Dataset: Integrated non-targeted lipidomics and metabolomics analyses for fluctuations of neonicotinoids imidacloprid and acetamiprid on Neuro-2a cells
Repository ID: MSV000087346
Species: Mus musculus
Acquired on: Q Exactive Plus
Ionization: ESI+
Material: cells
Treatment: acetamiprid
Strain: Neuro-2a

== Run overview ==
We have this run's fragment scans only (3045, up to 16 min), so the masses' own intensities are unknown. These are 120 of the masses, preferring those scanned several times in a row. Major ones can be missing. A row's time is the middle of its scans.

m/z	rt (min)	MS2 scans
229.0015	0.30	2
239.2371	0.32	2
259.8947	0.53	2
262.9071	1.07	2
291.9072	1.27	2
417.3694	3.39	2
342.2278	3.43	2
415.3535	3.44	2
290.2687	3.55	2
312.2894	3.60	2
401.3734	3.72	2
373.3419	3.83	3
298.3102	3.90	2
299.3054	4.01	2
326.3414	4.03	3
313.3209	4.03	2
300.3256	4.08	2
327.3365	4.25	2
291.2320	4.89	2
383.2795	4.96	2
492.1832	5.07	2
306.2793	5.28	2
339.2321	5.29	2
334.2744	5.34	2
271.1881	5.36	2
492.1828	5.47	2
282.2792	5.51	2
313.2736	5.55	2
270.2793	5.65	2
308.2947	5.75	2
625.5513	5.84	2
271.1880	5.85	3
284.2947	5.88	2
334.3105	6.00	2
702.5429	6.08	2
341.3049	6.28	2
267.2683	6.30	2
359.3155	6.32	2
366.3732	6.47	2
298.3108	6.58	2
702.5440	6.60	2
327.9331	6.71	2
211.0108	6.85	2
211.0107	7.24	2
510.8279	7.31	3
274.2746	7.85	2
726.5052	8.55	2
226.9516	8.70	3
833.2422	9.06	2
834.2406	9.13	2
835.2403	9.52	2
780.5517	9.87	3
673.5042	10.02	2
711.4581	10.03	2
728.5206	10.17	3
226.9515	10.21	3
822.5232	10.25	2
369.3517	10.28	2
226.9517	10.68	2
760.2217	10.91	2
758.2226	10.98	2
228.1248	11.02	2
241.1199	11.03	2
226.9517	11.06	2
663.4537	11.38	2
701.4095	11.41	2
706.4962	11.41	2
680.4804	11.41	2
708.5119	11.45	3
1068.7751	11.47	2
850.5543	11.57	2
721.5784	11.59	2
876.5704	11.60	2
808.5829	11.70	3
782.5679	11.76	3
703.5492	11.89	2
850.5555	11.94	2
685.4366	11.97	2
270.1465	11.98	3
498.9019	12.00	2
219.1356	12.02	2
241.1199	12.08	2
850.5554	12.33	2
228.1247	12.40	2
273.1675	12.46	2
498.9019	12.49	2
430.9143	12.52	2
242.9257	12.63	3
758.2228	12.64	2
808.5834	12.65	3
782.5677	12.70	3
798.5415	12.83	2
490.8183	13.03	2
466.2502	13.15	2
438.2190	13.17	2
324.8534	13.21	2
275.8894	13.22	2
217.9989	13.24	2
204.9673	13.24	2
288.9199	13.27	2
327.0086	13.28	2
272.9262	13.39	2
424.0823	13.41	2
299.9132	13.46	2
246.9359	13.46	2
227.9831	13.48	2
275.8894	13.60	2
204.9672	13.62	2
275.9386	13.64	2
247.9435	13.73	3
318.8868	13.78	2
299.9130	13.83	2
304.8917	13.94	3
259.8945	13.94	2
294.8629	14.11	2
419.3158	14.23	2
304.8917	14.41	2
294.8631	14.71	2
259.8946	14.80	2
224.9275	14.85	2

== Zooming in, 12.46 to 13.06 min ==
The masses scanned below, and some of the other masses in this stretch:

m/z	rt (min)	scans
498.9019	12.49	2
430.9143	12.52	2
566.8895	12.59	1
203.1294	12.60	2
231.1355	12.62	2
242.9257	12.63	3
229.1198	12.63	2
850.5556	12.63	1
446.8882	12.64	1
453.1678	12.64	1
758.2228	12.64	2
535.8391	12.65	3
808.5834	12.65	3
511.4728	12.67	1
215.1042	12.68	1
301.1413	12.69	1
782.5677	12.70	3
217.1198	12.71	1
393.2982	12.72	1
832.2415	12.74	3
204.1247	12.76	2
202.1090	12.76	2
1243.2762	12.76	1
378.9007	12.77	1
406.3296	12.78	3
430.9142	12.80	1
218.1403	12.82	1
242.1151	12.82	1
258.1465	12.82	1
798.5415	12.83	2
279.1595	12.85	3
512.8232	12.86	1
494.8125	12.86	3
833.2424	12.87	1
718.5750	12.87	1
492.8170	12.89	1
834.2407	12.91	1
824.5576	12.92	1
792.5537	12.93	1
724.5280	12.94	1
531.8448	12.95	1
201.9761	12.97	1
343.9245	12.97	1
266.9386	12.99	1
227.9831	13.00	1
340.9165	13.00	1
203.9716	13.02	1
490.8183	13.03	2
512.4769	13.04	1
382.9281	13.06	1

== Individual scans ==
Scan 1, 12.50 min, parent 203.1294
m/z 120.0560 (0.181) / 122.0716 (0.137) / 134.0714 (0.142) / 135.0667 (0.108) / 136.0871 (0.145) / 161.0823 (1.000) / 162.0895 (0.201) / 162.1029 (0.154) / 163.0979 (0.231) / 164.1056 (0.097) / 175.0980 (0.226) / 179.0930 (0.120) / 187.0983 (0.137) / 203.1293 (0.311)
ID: Best ion formula, uncertain: C11H15N4+. This spectrum alone may not be enough to confirm it.
Fragment ions:
- 203.1293 precursor
- 187.0983 C10H11N4+ loss of CH4
- 175.0980 C9H11N4+ loss of C2H4
- 163.0979 C8H11N4+ loss of C3H4
- 162.1029 C9H12N3+ loss of C2H3N
- 161.0823 C8H9N4+ loss of C3H6
- 136.0871 C7H10N3+ loss of C4H5N
- 135.0667 C6H7N4+ loss of C5H8
- 134.0714 C7H8N3+ loss of C4H7N
- 122.0716 C6H8N3+ loss of C5H7N
- 120.0560 C6H6N3+ loss of C5H9N

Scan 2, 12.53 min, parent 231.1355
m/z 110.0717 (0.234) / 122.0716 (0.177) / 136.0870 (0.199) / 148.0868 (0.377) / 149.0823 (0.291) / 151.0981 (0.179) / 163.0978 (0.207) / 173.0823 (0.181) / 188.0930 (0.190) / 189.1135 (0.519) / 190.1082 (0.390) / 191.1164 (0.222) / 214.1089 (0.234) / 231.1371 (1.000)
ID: Mass differences fit NH3 to 214.1089. Small ions: 151.0981 C7H11N4+, 148.0868 C8H10N3+, 136.0870 C7H10N3+, 122.0716 C6H8N3+, 110.0717 C5H8N3+. Often a marker: 110.0717 (histidine immonium); isomers are possible. Formula: undetermined. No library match.

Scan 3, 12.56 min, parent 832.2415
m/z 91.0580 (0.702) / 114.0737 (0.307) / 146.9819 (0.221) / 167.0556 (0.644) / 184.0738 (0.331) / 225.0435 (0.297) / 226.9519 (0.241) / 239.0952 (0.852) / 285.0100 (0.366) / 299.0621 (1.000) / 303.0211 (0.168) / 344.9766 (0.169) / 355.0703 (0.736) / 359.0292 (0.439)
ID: Likely siloxane background ion.

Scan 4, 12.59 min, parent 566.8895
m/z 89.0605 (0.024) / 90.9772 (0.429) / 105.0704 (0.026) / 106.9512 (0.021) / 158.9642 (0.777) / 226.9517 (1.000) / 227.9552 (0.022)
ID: Likely salt cluster ion.

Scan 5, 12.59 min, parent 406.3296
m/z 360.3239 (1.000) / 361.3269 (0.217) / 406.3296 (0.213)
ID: Best ion formula, uncertain: C23H45NNaO3+. This scan alone may not settle the call.
Possible structures for C23H45NO3 [M+Na]+ (probability):
- Serinolamide A, CCCCCCCCCCCCCC=CCCC(=O)N(C)C(CO)COC: 21%
- 11-(dodecanoylamino)undecanoic acid, CCCCCCCCCCCC(=O)NCCCCCCCCCCC(=O)O: 3%
- none of these: 76%
Fragment ions:
- 406.3296 precursor
- 360.3239 C22H43NNaO+ loss of CH2O2

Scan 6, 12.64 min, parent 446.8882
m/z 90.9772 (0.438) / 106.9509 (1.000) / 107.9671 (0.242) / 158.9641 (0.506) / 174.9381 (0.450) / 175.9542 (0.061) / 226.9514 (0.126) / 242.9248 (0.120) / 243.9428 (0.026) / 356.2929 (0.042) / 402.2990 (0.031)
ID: Likely inorganic or metal-containing ion.

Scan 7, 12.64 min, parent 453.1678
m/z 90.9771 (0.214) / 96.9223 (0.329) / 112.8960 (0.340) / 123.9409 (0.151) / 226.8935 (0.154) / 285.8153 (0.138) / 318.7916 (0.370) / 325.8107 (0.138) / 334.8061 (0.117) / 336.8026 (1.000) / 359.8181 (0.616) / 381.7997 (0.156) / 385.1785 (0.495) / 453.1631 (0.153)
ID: Formula: undetermined. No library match.

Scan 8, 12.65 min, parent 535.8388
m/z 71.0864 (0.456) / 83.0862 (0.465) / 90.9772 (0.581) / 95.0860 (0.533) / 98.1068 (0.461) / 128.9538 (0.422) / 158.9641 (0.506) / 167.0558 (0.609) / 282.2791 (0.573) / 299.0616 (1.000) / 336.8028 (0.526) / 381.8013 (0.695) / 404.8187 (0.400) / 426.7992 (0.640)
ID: Likely inorganic or metal-containing ion.

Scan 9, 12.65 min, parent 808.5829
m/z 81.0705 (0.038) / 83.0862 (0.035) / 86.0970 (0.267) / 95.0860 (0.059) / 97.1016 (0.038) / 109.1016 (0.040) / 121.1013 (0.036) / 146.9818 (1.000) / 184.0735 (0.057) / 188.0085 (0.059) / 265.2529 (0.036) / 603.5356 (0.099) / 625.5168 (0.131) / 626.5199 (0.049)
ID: Ion C44H84NNaO8P+, likely [M+Na]+ of C44H84NO8P; structure open. Likely class: Glycerophospholipids.
Fragment ions:
- 188.0085 C4H8NNaO4P+
- 146.9818 C2H5NaO4P+
- 109.1016 C8H13+
- 95.0860 C7H11+
- 86.0970 C5H12N+

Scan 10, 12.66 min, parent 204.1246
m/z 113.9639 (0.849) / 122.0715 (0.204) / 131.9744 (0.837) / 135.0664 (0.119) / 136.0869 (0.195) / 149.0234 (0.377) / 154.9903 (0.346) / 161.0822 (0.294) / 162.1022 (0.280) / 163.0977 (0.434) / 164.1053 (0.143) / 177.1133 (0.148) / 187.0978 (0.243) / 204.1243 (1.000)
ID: Best ion formula, uncertain: C10H14N5+. This spectrum alone may not be enough to confirm it.
Fragment ions:
- 204.1243 precursor
- 187.0978 C10H11N4+ loss of NH3
- 164.1053 C8H12N4+•
- 163.0977 C8H11N4+ loss of C2H3N
- 162.1022 C9H12N3+ loss of CH2N2
- 161.0822 C8H9N4+ loss of C2H5N
- 136.0869 C7H10N3+ loss of C3H4N2
- 135.0664 C6H7N4+ loss of C4H7N
- 122.0715 C6H8N3+ loss of C4H6N2

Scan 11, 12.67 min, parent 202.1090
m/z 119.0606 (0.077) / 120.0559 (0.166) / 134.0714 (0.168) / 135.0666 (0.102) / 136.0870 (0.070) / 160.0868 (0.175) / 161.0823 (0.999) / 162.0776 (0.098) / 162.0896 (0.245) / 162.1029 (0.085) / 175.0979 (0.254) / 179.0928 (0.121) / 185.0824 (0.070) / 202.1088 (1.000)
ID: Composition C10H12N5+; not identified further. This scan alone may not settle the call.
Fragment ions:
- 202.1088 precursor
- 185.0824 C10H9N4+ loss of NH3
- 175.0979 C9H11N4+ loss of HCN
- 162.1029 C9H12N3+ loss of CN2
- 162.0896 C8H10N4+•
- 162.0776 C7H8N5+ loss of C3H4
- 161.0823 C8H9N4+ loss of C2H3N
- 160.0868 C9H10N3+ loss of CH2N2
- 136.0870 C7H10N3+ loss of C3H2N2
- 135.0666 C6H7N4+ loss of C4H5N
- 134.0714 C7H8N3+ loss of C3H4N2
- 120.0559 C6H6N3+ loss of C4H6N2
- 119.0606 C7H7N2+ loss of C3H5N3

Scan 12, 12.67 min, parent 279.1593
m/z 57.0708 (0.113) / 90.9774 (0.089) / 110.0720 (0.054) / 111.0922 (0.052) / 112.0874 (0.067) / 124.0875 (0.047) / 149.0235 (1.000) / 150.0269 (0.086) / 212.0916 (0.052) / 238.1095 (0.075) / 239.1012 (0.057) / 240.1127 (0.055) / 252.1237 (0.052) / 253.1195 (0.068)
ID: Ion C16H23O4+, likely [M+H]+ of C16H22O4; structure open. Likely class: Benzene and substituted derivatives.
Possible structures for C16H22O4 [M+H]+ (probability):
- Diisobutyl phthalate, CC(C)COC(=O)c1ccccc1C(=O)OCC(C)C: 10%
- Octyl hydrogen phthalate, CCCCCCCCOC(=O)c1ccccc1C(=O)O: 4%
- Dibutyl phthalate, CCCCOC(=O)c1ccccc1C(=O)OCCCC: 3%
- none of these: 83%
Fragment ions:
- 149.0235 C8H5O3+ loss of C8H18O
- 57.0708 C4H9+

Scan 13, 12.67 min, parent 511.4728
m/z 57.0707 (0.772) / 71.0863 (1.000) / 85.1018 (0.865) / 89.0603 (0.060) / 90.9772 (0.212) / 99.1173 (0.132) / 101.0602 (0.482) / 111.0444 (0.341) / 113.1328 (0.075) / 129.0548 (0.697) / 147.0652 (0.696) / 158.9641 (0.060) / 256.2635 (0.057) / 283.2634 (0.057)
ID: Composition C32H63O4+; not identified further. Likely class: Fatty Acyls. This scan alone may not settle the call.
Fragment ions:
- 283.2634 C18H35O2+
- 147.0652 C6H11O4+
- 129.0548 C6H9O3+
- 113.1328 C8H17+
- 111.0444 C6H7O2+
- 101.0602 C5H9O2+
- 99.1173 C7H15+
- 85.1018 C6H13+
- 71.0863 C5H11+
- 57.0707 C4H9+

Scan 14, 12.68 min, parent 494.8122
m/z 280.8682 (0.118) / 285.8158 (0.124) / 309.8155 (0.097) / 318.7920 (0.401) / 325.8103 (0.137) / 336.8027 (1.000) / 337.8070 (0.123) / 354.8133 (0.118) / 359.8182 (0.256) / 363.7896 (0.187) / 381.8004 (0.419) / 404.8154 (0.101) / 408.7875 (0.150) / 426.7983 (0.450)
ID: Likely inorganic or metal-containing ion.

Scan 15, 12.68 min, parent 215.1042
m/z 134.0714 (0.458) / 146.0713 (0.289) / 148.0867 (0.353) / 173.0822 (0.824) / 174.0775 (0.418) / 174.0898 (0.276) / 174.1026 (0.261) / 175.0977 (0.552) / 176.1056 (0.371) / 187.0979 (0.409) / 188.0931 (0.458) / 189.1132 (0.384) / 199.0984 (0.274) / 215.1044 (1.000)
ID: Best ion formula, uncertain: C10H11N6+. This spectrum alone may not be enough to confirm it.
Fragment ions:
- 215.1044 precursor
- 188.0931 C9H10N5+ loss of HCN
- 175.0977 C9H11N4+ loss of CN2
- 174.0898 C9H10N4+•
- 174.0775 C8H8N5+ loss of C2H3N
- 173.0822 C9H9N4+ loss of CH2N2
- 148.0867 C8H10N3+ loss of C2HN3
- 146.0713 C8H8N3+ loss of C2H3N3
- 134.0714 C7H8N3+ loss of C3H3N3

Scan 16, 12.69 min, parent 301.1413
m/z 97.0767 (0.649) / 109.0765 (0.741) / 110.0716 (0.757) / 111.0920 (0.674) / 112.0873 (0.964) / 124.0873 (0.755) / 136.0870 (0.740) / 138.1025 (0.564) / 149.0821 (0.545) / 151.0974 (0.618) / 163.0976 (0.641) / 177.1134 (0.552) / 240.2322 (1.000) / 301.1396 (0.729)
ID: Composition C16H22NaO4+; not identified further. This ion alone may not settle the call.

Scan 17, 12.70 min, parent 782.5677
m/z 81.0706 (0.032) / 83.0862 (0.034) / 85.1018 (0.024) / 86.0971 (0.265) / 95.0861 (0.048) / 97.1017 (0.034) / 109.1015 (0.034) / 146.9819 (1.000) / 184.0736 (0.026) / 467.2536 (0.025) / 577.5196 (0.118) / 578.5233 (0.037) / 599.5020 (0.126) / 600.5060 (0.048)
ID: [M+Na]+ of PC 34:1, C42H82NO8P.
Fragment ions:
- 599.5020 C37H68NaO4+ loss of C5H14NO4P
- 146.9819 C2H5NaO4P+
- 95.0861 C7H11+
- 86.0971 C5H12N+

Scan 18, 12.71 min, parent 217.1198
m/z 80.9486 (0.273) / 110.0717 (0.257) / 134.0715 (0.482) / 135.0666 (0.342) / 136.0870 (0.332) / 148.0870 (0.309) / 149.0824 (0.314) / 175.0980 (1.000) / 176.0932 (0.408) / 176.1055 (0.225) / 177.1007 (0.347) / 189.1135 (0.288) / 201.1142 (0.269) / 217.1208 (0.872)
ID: Best ion formula, uncertain: C10H13N6+.
Fragment ions:
- 217.1208 precursor
- 177.1007 C8H11N5+•
- 176.1055 C9H12N4+•
- 176.0932 C8H10N5+ loss of C2H3N
- 175.0980 C9H11N4+ loss of CH2N2
- 149.0824 C7H9N4+ loss of C3H4N2
- 148.0870 C8H10N3+ loss of C2H3N3
- 136.0870 C7H10N3+ loss of C3H3N3
- 135.0666 C6H7N4+ loss of C4H6N2
- 134.0715 C7H8N3+ loss of C3H5N3
- 110.0717 C5H8N3+ loss of C5H5N3

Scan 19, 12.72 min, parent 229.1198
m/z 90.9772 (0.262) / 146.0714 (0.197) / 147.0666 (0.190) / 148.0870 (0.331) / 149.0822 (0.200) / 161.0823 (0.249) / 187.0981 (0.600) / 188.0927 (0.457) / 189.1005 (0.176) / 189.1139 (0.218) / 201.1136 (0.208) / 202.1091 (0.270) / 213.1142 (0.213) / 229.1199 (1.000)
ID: Best ion formula, uncertain: C11H13N6+. This spectrum alone may not be enough to confirm it.
Fragment ions:
- 229.1199 precursor
- 202.1091 C10H12N5+ loss of HCN
- 189.1139 C10H13N4+ loss of CN2
- 188.0927 C9H10N5+ loss of C2H3N
- 187.0981 C10H11N4+ loss of CH2N2
- 161.0823 C8H9N4+ loss of C3H4N2
- 149.0822 C7H9N4+ loss of C4H4N2
- 148.0870 C8H10N3+ loss of C3H3N3
- 147.0666 C7H7N4+ loss of C4H6N2
- 146.0714 C8H8N3+ loss of C3H5N3

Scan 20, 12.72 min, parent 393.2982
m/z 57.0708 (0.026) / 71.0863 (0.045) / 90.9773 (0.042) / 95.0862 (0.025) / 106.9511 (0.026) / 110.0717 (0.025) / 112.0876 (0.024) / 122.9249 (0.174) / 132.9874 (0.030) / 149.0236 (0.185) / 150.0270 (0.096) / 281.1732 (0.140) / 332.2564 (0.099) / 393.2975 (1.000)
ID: Best ion formula, uncertain: C22H42NaO4+.

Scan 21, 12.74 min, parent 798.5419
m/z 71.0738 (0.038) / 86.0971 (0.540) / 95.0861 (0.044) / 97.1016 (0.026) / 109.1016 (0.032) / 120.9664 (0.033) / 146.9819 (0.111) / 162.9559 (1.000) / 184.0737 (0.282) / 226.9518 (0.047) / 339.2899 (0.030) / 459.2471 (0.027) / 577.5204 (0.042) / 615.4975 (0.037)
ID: A weak lead: PC 34:1, C42H82NO8P, [M+K]+.
Fragment ions:
- 577.5204 C37H69O4+
- 226.9518 C6H5KO5P+
- 162.9559 C2H5KO4P+
- 95.0861 C7H11+
- 86.0971 C5H12N+

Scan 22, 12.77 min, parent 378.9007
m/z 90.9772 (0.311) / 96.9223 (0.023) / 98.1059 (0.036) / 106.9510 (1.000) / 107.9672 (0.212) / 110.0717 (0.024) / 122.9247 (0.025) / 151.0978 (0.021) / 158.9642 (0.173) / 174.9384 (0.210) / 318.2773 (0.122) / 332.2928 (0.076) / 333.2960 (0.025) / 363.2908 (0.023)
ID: Reads as salt cluster ion (C5H5O10Na5K+).

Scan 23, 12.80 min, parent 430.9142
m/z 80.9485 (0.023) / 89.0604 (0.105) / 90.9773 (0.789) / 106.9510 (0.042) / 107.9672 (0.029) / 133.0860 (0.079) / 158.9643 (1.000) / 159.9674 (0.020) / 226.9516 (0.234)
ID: Likely salt cluster ion.

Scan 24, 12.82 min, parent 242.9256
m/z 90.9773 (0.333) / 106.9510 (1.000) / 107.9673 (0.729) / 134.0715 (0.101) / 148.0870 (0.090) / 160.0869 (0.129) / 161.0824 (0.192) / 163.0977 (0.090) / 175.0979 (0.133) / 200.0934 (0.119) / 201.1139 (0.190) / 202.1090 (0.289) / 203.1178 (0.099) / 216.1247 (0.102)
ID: Formula: undetermined. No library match.

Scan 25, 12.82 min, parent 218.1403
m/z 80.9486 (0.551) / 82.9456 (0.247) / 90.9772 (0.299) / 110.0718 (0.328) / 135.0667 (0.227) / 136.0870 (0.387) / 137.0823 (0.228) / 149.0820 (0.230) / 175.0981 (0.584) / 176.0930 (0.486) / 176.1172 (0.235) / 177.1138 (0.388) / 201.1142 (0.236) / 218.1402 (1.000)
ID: Best ion formula, uncertain: C11H16N5+.
Fragment ions:
- 218.1402 precursor
- 201.1142 C11H13N4+ loss of NH3
- 176.0930 C8H10N5+ loss of C3H6
- 175.0981 C9H11N4+ loss of C2H5N
- 149.0820 C7H9N4+ loss of C4H7N
- 137.0823 C6H9N4+ loss of C5H7N
- 136.0870 C7H10N3+ loss of C4H6N2
- 135.0667 C6H7N4+ loss of C5H9N
- 110.0718 C5H8N3+ loss of C6H8N2

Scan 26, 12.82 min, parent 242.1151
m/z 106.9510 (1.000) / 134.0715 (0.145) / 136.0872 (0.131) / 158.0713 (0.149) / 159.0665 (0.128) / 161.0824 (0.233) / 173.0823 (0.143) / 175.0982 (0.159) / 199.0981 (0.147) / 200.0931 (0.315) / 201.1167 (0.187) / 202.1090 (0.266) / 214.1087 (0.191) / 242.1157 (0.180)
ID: Small ions: 136.0872 C7H10N3+, 134.0715 C7H8N3+. Formula: undetermined. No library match.

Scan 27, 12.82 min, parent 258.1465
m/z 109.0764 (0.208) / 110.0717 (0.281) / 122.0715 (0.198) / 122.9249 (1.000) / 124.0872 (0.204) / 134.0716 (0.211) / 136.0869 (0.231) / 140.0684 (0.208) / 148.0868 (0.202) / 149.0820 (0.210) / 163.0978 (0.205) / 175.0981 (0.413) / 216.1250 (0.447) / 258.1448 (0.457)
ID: Small ions: 136.0869 C7H10N3+, 124.0872 C6H10N3+, 122.0715 C6H8N3+, 110.0717 C5H8N3+, 109.0764 C6H9N2+. Often a marker: 110.0717 (histidine immonium); isomers are possible. Formula: undetermined. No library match.

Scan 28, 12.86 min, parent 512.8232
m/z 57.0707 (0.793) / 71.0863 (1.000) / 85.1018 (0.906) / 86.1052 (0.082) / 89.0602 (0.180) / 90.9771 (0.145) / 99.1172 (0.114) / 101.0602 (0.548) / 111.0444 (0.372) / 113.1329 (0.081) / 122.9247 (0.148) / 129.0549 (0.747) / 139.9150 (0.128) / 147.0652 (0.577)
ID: Small ions: 129.0549 C6H9O3+, 113.1329 C8H17+, 111.0444 C6H7O2+, 101.0602 C5H9O2+, 99.1172 C7H15+, 89.0602 C4H9O2+, 85.1018 C6H13+, 71.0863 C5H11+. Often a marker: 89.0602 (polyethylene glycol unit); isomers are possible. Formula: undetermined. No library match.

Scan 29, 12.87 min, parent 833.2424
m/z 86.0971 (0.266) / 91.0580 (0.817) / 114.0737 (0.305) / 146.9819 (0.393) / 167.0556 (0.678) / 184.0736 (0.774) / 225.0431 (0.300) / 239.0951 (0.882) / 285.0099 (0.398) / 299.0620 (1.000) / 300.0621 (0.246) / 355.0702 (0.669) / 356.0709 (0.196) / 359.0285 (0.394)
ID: Likely siloxane background ion.

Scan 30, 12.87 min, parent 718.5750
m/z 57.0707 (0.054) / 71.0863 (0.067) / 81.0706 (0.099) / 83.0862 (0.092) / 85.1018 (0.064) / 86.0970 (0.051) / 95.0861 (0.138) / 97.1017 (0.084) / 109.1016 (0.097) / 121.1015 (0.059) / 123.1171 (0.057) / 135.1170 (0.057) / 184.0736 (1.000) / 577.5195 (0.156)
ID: Level 3: PC O-32:1 | C40H80NO7P | [M+H]+.
Fragment ions:
- 577.5195 C37H69O4+
- 184.0736 C5H15NO4P+
- 135.1170 C10H15+
- 123.1171 C9H15+
- 121.1015 C9H13+
- 109.1016 C8H13+
- 97.1017 C7H13+
- 95.0861 C7H11+
- 86.0970 C5H12N+
- 85.1018 C6H13+
- 83.0862 C6H11+
- 81.0706 C6H9+
- 71.0863 C5H11+
- 57.0707 C4H9+

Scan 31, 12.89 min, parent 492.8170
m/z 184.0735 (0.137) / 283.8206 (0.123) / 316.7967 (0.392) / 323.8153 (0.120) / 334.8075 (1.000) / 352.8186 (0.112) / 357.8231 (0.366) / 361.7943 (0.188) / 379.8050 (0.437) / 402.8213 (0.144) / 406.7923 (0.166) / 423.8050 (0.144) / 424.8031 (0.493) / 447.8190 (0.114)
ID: Likely inorganic or metal-containing ion.

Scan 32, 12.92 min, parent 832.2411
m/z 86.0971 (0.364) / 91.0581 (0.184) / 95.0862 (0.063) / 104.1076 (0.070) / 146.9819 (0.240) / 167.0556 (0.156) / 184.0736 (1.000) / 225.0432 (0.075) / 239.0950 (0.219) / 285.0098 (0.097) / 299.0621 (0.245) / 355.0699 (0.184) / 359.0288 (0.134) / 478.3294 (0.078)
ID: Likely siloxane background ion.

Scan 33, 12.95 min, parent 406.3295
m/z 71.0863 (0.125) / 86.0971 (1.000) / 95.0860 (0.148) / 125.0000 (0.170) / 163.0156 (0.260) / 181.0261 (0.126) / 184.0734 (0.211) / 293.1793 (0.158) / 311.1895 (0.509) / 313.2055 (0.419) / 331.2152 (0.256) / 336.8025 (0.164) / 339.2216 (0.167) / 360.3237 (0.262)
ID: Composition C23H45NNaO3+; not identified further. This ion alone may not settle the call.

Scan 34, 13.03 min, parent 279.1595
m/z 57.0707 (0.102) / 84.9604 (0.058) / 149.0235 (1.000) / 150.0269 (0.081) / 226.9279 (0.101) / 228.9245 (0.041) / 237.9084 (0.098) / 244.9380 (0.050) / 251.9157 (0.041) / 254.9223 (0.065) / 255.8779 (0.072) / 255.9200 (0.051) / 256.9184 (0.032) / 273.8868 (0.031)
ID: Composition C16H23O4+; not identified further. Likely class: Benzene and substituted derivatives.
Possible structures for C16H22O4 [M+H]+ (probability):
- Octyl hydrogen phthalate, CCCCCCCCOC(=O)c1ccccc1C(=O)O: 11%
- Diisobutyl phthalate, CC(C)COC(=O)c1ccccc1C(=O)OCC(C)C: 8%
- MEHP, CCCCC(CC)COC(=O)c1ccccc1C(=O)O: 6%
- Dibutyl phthalate, CCCCOC(=O)c1ccccc1C(=O)OCCCC: 5%
- none of these: 70%
Fragment ions:
- 149.0235 C8H5O3+ loss of C8H18O
- 57.0707 C4H9+

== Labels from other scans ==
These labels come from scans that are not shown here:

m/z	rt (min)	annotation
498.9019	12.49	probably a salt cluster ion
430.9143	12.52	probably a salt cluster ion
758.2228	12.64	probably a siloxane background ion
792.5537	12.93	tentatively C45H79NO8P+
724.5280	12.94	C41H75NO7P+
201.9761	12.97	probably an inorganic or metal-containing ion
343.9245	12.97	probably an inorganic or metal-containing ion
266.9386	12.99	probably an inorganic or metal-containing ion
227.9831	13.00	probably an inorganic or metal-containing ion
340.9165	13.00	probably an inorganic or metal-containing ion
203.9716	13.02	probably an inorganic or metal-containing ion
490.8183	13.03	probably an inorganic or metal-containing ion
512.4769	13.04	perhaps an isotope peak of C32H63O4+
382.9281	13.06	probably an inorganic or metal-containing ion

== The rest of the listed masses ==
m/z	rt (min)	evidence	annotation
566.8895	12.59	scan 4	probably a salt cluster ion
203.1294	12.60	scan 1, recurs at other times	tentatively C11H15N4+ (perhaps background, or a peak's tail)
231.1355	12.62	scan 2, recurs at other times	no label (perhaps background, or a peak's tail)
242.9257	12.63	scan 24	no label
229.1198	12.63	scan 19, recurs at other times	tentatively C11H13N6+ (perhaps background, or a peak's tail)
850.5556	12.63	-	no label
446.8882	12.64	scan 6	probably an inorganic or metal-containing ion
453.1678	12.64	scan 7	no label
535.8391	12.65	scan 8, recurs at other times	probably an inorganic or metal-containing ion (perhaps background, or a peak's tail)
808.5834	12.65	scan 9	probably C44H84NO8P [M+Na]+
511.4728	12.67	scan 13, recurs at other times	probably C32H63O4+ (perhaps background, or a peak's tail)
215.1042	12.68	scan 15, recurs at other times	tentatively C10H11N6+ (perhaps background, or a peak's tail)
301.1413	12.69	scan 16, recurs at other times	probably C16H22NaO4+ (perhaps background, or a peak's tail)
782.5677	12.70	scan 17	PC 34:1, C42H82NO8P [M+Na]+
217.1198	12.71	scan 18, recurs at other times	tentatively C10H13N6+ (perhaps background, or a peak's tail)
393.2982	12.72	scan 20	tentatively C22H42NaO4+
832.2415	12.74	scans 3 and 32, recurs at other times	probably a siloxane background ion (perhaps background, or a peak's tail)
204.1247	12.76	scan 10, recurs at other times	tentatively C10H14N5+ (perhaps background, or a peak's tail)
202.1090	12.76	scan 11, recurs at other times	probably C10H12N5+ (perhaps background, or a peak's tail)
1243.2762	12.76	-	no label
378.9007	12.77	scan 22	probably a salt cluster ion
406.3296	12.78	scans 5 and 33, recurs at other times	tentatively C23H45NNaO3+ (perhaps background, or a peak's tail)
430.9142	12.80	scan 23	probably a salt cluster ion
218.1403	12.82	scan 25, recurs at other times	tentatively C11H16N5+ (perhaps background, or a peak's tail)
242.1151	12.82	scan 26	no label
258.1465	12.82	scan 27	no label
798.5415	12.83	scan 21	tentatively PC 34:1, C42H82NO8P [M+K]+
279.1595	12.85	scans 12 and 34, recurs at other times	probably C16H22O4 [M+H]+ (perhaps background, or a peak's tail)
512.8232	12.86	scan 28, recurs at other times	no label (perhaps background, or a peak's tail)
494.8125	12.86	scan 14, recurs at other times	probably an inorganic or metal-containing ion (perhaps background, or a peak's tail)
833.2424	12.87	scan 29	probably a siloxane background ion
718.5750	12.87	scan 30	PC O-32:1, C40H80NO7P [M+H]+
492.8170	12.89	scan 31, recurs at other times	probably an inorganic or metal-containing ion (perhaps background, or a peak's tail)
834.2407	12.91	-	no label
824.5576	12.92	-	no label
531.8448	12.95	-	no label